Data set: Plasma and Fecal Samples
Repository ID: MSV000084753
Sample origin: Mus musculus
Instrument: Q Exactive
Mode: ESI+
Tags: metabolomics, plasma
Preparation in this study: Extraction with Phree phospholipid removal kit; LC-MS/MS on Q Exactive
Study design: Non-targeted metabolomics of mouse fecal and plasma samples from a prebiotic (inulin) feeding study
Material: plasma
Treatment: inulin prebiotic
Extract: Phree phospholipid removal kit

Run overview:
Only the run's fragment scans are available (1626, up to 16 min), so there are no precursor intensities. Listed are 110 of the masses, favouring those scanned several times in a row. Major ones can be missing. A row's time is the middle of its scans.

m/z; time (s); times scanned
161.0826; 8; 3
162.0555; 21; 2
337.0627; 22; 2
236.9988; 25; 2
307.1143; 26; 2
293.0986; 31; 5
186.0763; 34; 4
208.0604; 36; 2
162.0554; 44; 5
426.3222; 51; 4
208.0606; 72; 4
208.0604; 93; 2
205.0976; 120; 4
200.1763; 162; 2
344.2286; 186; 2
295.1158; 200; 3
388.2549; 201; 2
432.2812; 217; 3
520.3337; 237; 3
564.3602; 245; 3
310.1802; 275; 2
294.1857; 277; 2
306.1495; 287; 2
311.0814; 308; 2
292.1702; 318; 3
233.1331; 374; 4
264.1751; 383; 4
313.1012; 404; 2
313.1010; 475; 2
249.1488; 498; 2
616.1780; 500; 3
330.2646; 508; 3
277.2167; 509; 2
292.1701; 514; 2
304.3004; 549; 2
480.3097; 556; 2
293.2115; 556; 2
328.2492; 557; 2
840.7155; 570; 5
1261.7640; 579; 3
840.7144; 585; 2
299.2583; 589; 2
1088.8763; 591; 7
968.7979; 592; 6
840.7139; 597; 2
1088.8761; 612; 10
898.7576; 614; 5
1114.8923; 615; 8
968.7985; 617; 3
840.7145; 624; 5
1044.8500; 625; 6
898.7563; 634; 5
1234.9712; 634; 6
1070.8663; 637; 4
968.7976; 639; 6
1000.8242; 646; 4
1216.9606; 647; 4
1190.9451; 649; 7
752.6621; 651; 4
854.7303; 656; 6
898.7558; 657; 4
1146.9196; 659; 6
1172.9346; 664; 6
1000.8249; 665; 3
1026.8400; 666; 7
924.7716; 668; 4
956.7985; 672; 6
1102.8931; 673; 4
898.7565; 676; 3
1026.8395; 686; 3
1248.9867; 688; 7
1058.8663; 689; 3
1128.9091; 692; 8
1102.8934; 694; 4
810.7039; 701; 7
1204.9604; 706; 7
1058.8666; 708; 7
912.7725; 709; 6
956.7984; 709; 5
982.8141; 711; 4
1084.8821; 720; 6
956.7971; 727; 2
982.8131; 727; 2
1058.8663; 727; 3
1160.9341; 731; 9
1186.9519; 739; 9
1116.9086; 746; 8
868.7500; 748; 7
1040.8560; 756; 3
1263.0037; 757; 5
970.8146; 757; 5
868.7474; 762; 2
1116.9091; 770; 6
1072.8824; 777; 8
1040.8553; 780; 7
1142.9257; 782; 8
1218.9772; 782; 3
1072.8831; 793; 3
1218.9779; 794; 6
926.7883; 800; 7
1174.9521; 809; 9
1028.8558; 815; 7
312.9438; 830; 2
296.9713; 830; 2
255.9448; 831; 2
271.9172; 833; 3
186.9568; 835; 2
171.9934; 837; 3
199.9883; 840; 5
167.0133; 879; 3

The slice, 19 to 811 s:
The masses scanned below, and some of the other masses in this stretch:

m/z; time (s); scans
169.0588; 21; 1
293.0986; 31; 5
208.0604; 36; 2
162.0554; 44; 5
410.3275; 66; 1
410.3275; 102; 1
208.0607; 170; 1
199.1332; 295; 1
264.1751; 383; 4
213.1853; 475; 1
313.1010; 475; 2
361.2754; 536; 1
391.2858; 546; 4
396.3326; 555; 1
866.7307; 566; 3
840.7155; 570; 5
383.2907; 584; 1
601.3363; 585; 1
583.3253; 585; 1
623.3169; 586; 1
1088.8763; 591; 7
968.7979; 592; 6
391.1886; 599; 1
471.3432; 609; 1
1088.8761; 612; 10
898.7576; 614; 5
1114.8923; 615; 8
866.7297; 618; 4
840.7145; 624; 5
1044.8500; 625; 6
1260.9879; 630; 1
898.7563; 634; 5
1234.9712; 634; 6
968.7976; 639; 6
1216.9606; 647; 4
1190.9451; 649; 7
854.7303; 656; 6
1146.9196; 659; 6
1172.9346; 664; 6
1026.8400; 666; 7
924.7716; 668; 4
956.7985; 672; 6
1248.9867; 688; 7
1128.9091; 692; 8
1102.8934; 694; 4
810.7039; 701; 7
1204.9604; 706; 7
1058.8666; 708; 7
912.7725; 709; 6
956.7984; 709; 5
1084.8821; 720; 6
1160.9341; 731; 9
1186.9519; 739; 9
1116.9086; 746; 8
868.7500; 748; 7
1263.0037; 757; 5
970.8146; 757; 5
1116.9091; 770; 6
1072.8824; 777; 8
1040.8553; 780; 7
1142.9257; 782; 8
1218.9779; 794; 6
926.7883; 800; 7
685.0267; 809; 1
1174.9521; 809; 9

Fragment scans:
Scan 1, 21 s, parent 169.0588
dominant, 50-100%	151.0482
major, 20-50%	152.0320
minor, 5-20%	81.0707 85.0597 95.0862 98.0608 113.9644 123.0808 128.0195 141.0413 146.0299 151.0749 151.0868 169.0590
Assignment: C5H10N2NaO3+; most likely C5H10N2O3 as [M+Na]+. No structure assigned. (p = 0.99).
Assigned peaks:
98.0608 C5H8NO+ (H2NNaO2 lost)
151.0482 C5H8N2NaO2+ (H2O lost)
152.0320 C5H7NNaO3+ (NH3 lost)
169.0590 C5H10N2NaO3+ precursor
Ranked candidates for C5H10N2O3 [M+Na]+:
Glutamine, NC(=O)CCC(N)C(=O)O (0.24)
Isoglutamine, NC(=O)C(N)CCC(=O)O (0.04)
not listed (0.72)

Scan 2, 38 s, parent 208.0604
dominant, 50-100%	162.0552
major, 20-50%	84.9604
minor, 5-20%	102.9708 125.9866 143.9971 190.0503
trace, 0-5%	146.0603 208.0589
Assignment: C10H10NO4+; most likely C10H9NO4 as [M+H]+. No structure assigned. (p = 0.95).
Assigned peaks:
162.0552 C9H8NO2+ (CH2O2 lost)
190.0503 C10H8NO3+ (H2O lost)
208.0589 C10H10NO4+ precursor
Ranked candidates for C10H9NO4 [M+H]+:
2-(6-hydroxy-2-oxo-1,3-dihydroindol-3-yl)acetic acid, O=C(O)CC1C(=O)Nc2cc(O)ccc21 (0.09)
2-(7-hydroxy-2-oxo-1,3-dihydroindol-3-yl)acetic acid, O=C(O)CC1C(=O)Nc2c(O)cccc21 (0.06)
2-(5-hydroxy-2-oxo-1,3-dihydroindol-3-yl)acetic acid, O=C(O)CC1C(=O)Nc2ccc(O)cc21 (in silico) (0.04)
2-(5,6-dihydroxy-1H-indol-3-yl)acetic acid, O=C(O)Cc1c[nH]c2cc(O)c(O)cc12 (0.03)
not listed (0.78)

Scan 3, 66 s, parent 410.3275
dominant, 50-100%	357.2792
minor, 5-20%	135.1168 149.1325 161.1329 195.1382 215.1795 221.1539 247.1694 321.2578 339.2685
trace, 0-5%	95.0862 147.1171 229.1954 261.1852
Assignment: [M+NH4]+ of C24H40O4: ChenoDeoxyCholic acid, CC(CCC(=O)O)C1CCC2C3C(O)CC4CC(O)CCC4(C)C3CCC12C, or an isomer much like it. (p = 0.92).
Assigned peaks:
95.0862 C7H11+
135.1168 C10H15+
147.1171 C11H15+
149.1325 C11H17+
161.1329 C12H17+
195.1382 C12H19O2+
215.1795 C16H23+
221.1539 C14H21O2+
321.2578 C24H33+
339.2685 C24H35O+
357.2792 C24H37O2+ (2 H2O + NH3 lost)

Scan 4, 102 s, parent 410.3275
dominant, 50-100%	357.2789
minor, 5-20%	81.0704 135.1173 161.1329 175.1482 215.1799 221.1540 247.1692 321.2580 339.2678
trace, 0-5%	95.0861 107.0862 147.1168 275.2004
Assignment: [M+NH4]+ of C24H40O4: ChenoDeoxyCholic acid, CC(CCC(=O)O)C1CCC2C3C(O)CC4CC(O)CCC4(C)C3CCC12C, or an isomer much like it. (p = 0.92).
Assigned peaks:
81.0704 C6H9+
95.0861 C7H11+
107.0862 C8H11+
135.1173 C10H15+
147.1168 C11H15+
161.1329 C12H17+
175.1482 C13H19+
215.1799 C16H23+
221.1540 C14H21O2+
321.2580 C24H33+
357.2789 C24H37O2+ (2 H2O + NH3 lost)

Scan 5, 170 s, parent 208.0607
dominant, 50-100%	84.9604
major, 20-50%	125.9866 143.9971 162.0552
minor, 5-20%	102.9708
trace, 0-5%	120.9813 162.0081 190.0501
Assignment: C10H10NO4+; most likely C10H9NO4 as [M+H]+. No structure assigned. Much of the strong signal is not assigned to this ion.

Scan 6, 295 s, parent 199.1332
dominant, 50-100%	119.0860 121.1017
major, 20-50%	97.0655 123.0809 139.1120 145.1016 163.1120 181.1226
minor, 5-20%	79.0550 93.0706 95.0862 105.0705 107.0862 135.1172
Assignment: C11H19O3+; most likely C11H18O3 as [M+H]+. No structure assigned. (p = 0.89).
Assigned peaks:
79.0550 C6H7+
93.0706 C7H9+
95.0862 C7H11+
97.0655 C6H9O+
105.0705 C8H9+
107.0862 C8H11+ (C3H8O3 lost)
119.0860 C9H11+
121.1017 C9H13+ (C2H6O3 lost)
123.0809 C8H11O+ (C3H8O2 lost)
135.1172 C10H15+ (CH2O2 + H2O lost)
139.1120 C9H15O+ (C2H4O2 lost)
145.1016 C11H13+ (3 H2O lost)
163.1120 C11H15O+ (2 H2O lost)
181.1226 C11H17O2+ (H2O lost)

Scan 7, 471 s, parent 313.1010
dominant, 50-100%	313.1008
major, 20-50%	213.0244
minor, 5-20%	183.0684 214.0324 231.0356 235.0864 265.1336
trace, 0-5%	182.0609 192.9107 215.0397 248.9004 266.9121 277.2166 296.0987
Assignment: Level 4: C17H16N2O2S | [M+H]+.
Assigned peaks:
182.0609 C12H8NO+
183.0684 C12H9NO+•
213.0244 C12H7NOS+•
214.0324 C12H8NOS+ (C5H9NO lost)
231.0356 C12H9NO2S+•
235.0864 C15H11N2O+ (C2H6OS lost)
265.1336 C17H17N2O+ (OS lost)
313.1008 C17H17N2O2S+ precursor

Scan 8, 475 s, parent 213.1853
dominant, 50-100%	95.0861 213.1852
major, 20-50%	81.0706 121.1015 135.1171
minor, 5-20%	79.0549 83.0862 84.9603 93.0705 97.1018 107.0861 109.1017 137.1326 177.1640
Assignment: C13H25O2+; most likely C13H24O2 as [M+H]+. No structure assigned. (p = 0.90).
Assigned peaks:
79.0549 C6H7+
81.0706 C6H9+
83.0862 C6H11+
93.0705 C7H9+
95.0861 C7H11+
97.1018 C7H13+
107.0861 C8H11+
109.1017 C8H13+
135.1171 C10H15+
137.1326 C10H17+ (C3H8O2 lost)
177.1640 C13H21+ (2 H2O lost)
213.1852 C13H25O2+ precursor

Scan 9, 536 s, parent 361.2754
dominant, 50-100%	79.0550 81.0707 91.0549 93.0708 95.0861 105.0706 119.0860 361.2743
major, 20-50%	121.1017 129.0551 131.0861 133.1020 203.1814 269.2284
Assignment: The ion is C23H37O3+. (p = 1.00).
Assigned peaks:
79.0550 C6H7+
81.0707 C6H9+
91.0549 C7H7+
93.0708 C7H9+
95.0861 C7H11+
105.0706 C8H9+
119.0860 C9H11+
121.1017 C9H13+
129.0551 C6H9O3+
131.0861 C10H11+
133.1020 C10H13+
361.2743 C23H37O3+ precursor

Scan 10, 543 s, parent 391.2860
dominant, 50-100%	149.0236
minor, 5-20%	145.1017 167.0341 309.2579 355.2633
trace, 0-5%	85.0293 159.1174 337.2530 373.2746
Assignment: Tentatively 12-Ketolithocholic acid, CC(CCC(=O)O)C1CCC2C3CCC4CC(O)CCC4(C)C3CC(=O)C12C (C24H38O4, [M+H]+). (p = 0.54). Likely class: Steroids and steroid derivatives.
Assigned peaks:
145.1017 C11H13+
149.0236 C8H5O3+
167.0341 C8H7O4+
309.2579 C23H33+
355.2633 C24H35O2+ (2 H2O lost)
373.2746 C24H37O3+ (H2O lost)
Ranked candidates for C24H38O4 [M+H]+:
12-Ketolithocholic acid, CC(CCC(=O)O)C1CCC2C3CCC4CC(O)CCC4(C)C3CC(=O)C12C (0.54)
3a,7k-chenodeoxy-cholic-acid, CC(CCC(=O)O)C1CCC2C3C(=O)CC4CC(O)CCC4(C)C3CCC12C (0.08)
7beta-Hydroxy-12-oxo-5beta-cholan-24-oic Acid, CC(CCC(=O)O)C1CCC2C3C(O)CC4CCCCC4(C)C3CC(=O)C12C (0.07)
COC(=O)CC(C)C1CCC2C3C(O)CC4CC(=O)CCC4(C)C3CCC12C (0.05)
not listed (0.26)

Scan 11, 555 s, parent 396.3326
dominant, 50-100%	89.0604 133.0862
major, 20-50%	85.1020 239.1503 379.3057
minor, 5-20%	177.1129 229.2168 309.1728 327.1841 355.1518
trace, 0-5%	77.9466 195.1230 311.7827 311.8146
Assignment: C20H46NO6+; most likely C20H42O6 as [M+NH4]+. No structure assigned. (p = 0.94).
Assigned peaks:
85.1020 C6H13+
89.0604 C4H9O2+
133.0862 C6H13O3+
177.1129 C8H17O4+
239.1503 C10H23O6+
379.3057 C20H43O6+ (NH3 lost)
Ranked candidates for C20H42O6 [M+NH4]+:
2-[2-[2-[2-(2-decoxyethoxy)ethoxy]ethoxy]ethoxy]ethanol, CCCCCCCCCCOCCOCCOCCOCCOCCO (0.52)
CCCCC(C)CCCCOCCOCCOCCOCCOCCO (0.06)
CCCCCCC(C)CCOCCOCCOCCOCCOCCO (0.05)
CC(C)CCCCCCCOCCOCCOCCOCCOCCO (0.04)
CCCCCC(C)CCCOCCOCCOCCOCCOCCO (0.04)
not listed (0.29)

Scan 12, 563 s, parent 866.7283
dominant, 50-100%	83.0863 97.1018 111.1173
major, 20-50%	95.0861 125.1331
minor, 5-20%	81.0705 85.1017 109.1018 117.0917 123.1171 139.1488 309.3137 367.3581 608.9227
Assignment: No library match. No formula scored well. Low-mass fragments fit 139.1488 C10H19+, 125.1331 C9H17+, 123.1171 C9H15+, 117.0917 C6H13O2+, 111.1173 C8H15+, 109.1018 C8H13+, 97.1018 C7H13+, 95.0861 C7H11+, 85.1017 C6H13+, 83.0863 C6H11+, 81.0705 C6H9+.

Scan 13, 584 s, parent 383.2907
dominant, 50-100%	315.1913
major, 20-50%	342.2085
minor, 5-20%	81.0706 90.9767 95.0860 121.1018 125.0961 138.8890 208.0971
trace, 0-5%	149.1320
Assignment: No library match. No formula scored well. Low-mass fragments fit 125.0961 C8H13O+, 121.1018 C9H13+, 95.0860 C7H11+, 81.0706 C6H9+.

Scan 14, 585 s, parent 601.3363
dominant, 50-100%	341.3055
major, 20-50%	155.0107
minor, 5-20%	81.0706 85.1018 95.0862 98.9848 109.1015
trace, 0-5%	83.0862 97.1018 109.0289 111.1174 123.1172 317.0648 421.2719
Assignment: Probably LPI 18:0, C27H53O12P, as [M+H]+. (p = 0.76).
Assigned peaks:
81.0706 C6H9+
85.1018 C6H13+
95.0862 C7H11+
97.1018 C7H13+
98.9848 H4O4P+
109.1015 C8H13+
155.0107 C3H8O5P+
341.3055 C21H41O3+

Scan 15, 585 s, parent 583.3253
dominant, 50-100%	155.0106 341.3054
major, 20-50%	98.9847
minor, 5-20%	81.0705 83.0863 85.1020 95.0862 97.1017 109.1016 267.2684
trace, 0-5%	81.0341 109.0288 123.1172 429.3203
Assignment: Elutes with scan 14, and the two masses fit one molecule, C27H53O12P, as [M+H]+ there and [M+H-H2O]+ here. Probably LPI 18:0, C27H53O12P, as [M+H-H2O]+. (p = 0.80).
Assigned peaks:
81.0341 C5H5O+
81.0705 C6H9+
83.0863 C6H11+
85.1020 C6H13+
95.0862 C7H11+
97.1017 C7H13+
98.9847 H4O4P+
109.0288 C6H5O2+
109.1016 C8H13+
123.1172 C9H15+
155.0106 C3H8O5P+
267.2684 C18H35O+
341.3054 C21H41O3+

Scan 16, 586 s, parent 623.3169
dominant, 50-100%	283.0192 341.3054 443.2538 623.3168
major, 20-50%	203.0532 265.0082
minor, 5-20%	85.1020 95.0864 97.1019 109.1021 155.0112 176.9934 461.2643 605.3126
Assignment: Comes out with scan 14, and the two masses fit one molecule, C27H53O12P, as [M+H]+ there and [M+Na]+ here. Tentatively the lipid LPI 18:0 (C27H53O12P, [M+Na]+). (p = 0.68).
Assigned peaks:
85.1020 C6H13+
95.0864 C7H11+
97.1019 C7H13+
109.1021 C8H13+
176.9934 C3H7NaO5P+
203.0532 C6H12NaO6+
265.0082 C6H11NaO8P+
283.0192 C6H13NaO9P+
341.3054 C21H41O3+
443.2538 C21H41NaO6P+
461.2643 C21H43NaO7P+
623.3168 C27H53NaO12P+ precursor

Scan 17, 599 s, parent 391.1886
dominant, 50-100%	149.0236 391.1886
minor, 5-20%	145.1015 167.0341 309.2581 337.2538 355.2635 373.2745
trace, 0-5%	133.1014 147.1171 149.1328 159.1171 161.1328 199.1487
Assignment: Tentative composition C23H28NaO4+. Another ion of the same compound would help confirm this. (p = 0.73).
Assigned peaks:
145.1015 C11H13+
149.0236 C8H5O3+
167.0341 C8H7O4+
391.1886 C23H28NaO4+ precursor

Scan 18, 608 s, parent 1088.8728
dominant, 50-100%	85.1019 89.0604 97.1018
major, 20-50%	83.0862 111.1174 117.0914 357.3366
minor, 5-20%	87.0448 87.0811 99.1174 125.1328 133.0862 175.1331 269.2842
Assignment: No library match. No formula scored well. Low-mass fragments fit 133.0862 C6H13O3+, 125.1328 C9H17+, 117.0914 C6H13O2+, 111.1174 C8H15+, 99.1174 C7H15+, 97.1018 C7H13+, 89.0604 C4H9O2+, 87.0811 C5H11O+, 87.0448 C4H7O2+, 85.1019 C6H13+, 83.0862 C6H11+.

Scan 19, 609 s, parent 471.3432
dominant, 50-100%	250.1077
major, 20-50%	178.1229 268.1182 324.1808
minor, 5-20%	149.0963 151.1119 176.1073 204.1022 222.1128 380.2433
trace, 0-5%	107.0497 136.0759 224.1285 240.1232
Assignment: Tentative composition C25H47N2O6+. Another ion of the same compound would help confirm this. (p = 0.55).
Assigned peaks:
136.0759 C8H10NO+
149.0963 C10H13O+
151.1119 C10H15O+
176.1073 C11H14NO+
178.1229 C11H16NO+
204.1022 C12H14NO2+
222.1128 C12H16NO3+
240.1232 C12H18NO4+
250.1077 C13H16NO4+

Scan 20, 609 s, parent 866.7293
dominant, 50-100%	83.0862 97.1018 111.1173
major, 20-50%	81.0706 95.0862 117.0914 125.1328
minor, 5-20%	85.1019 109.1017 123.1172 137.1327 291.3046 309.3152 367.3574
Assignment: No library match. No formula scored well. Low-mass fragments fit 137.1327 C10H17+, 125.1328 C9H17+, 123.1172 C9H15+, 117.0914 C6H13O2+, 111.1173 C8H15+, 109.1017 C8H13+, 97.1018 C7H13+, 95.0862 C7H11+, 85.1019 C6H13+, 83.0862 C6H11+, 81.0706 C6H9+.

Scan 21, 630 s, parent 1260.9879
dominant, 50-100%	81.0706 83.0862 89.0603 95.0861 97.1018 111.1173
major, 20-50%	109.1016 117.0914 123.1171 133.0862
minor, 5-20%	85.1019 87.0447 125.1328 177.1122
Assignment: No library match. No formula scored well. Low-mass fragments fit 133.0862 C6H13O3+, 125.1328 C9H17+, 123.1171 C9H15+, 117.0914 C6H13O2+, 111.1173 C8H15+, 109.1016 C8H13+, 97.1018 C7H13+, 95.0861 C7H11+, 89.0603 C4H9O2+, 87.0447 C4H7O2+, 85.1019 C6H13+, 83.0862 C6H11+, 81.0706 C6H9+.

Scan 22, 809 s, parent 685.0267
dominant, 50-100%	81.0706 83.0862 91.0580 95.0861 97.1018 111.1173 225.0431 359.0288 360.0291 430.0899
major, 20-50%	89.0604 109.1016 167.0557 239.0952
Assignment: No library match. No formula scored well. Low-mass fragments fit 111.1173 C8H15+, 109.1016 C8H13+, 97.1018 C7H13+, 95.0861 C7H11+, 89.0604 C4H9O2+, 83.0862 C6H11+, 81.0706 C6H9+.

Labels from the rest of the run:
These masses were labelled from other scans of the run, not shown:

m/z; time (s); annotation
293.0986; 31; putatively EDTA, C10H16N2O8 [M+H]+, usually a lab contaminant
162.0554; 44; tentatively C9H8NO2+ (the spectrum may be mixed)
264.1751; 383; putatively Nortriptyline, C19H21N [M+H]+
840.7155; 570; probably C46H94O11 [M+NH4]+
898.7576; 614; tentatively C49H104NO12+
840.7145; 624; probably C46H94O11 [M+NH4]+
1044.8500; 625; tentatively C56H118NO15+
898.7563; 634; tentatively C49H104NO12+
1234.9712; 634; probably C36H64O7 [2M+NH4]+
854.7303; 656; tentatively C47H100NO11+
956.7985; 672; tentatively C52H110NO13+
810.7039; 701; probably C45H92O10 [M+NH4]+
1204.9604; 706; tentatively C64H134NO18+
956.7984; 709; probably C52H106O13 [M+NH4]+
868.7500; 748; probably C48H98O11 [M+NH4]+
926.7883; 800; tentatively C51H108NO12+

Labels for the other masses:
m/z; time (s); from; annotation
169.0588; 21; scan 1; probably C5H10N2O3 [M+Na]+
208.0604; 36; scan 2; probably C10H9NO4 [M+H]+
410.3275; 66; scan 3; ChenoDeoxyCholic acid or an isomer, C24H40O4 [M+NH4]+
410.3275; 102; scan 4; ChenoDeoxyCholic acid or an isomer, C24H40O4 [M+NH4]+
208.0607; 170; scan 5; probably C10H9NO4 [M+H]+ (the spectrum may be mixed)
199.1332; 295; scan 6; probably C11H18O3 [M+H]+
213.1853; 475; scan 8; probably C13H24O2 [M+H]+
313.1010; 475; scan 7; probably C17H16N2O2S [M+H]+
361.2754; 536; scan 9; C23H37O3+
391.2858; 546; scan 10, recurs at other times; tentatively 12-Ketolithocholic acid, C24H38O4 [M+H]+ (perhaps background, or a peak's tail)
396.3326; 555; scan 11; probably C20H42O6 [M+NH4]+
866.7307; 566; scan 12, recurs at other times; unlabelled (perhaps background, or a peak's tail)
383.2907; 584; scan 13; unlabelled
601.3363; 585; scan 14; likely LPI 18:0, C27H53O12P [M+H]+
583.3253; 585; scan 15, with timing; probably [M+H-H2O]+ of the molecule that gives 601.3363 (likely LPI 18:0)
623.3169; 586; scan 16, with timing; probably [M+Na]+ of the molecule that gives 601.3363 (likely LPI 18:0)
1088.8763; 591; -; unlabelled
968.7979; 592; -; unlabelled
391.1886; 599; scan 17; tentatively C23H28NaO4+
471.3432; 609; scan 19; tentatively C25H47N2O6+
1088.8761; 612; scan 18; unlabelled
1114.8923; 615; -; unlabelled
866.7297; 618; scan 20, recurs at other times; unlabelled (perhaps background, or a peak's tail)
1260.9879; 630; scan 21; unlabelled
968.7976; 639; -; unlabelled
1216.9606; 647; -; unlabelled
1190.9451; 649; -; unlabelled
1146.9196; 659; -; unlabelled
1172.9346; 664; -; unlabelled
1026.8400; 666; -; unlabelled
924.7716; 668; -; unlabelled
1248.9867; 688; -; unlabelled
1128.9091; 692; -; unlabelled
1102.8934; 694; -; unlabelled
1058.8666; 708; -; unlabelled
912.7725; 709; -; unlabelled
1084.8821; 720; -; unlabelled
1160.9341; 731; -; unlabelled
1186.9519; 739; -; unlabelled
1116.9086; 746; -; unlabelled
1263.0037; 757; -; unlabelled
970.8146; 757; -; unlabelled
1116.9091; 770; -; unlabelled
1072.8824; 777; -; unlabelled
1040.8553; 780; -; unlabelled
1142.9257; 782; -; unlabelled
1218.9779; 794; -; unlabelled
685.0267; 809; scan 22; unlabelled
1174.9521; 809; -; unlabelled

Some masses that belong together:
- At 585 s, 3 masses probably come from one molecule, likely LPI 18:0 (C27H53O12P): 601.3363 [M+H]+, 623.3169 [M+Na]+ and 583.3253 [M+H-H2O]+.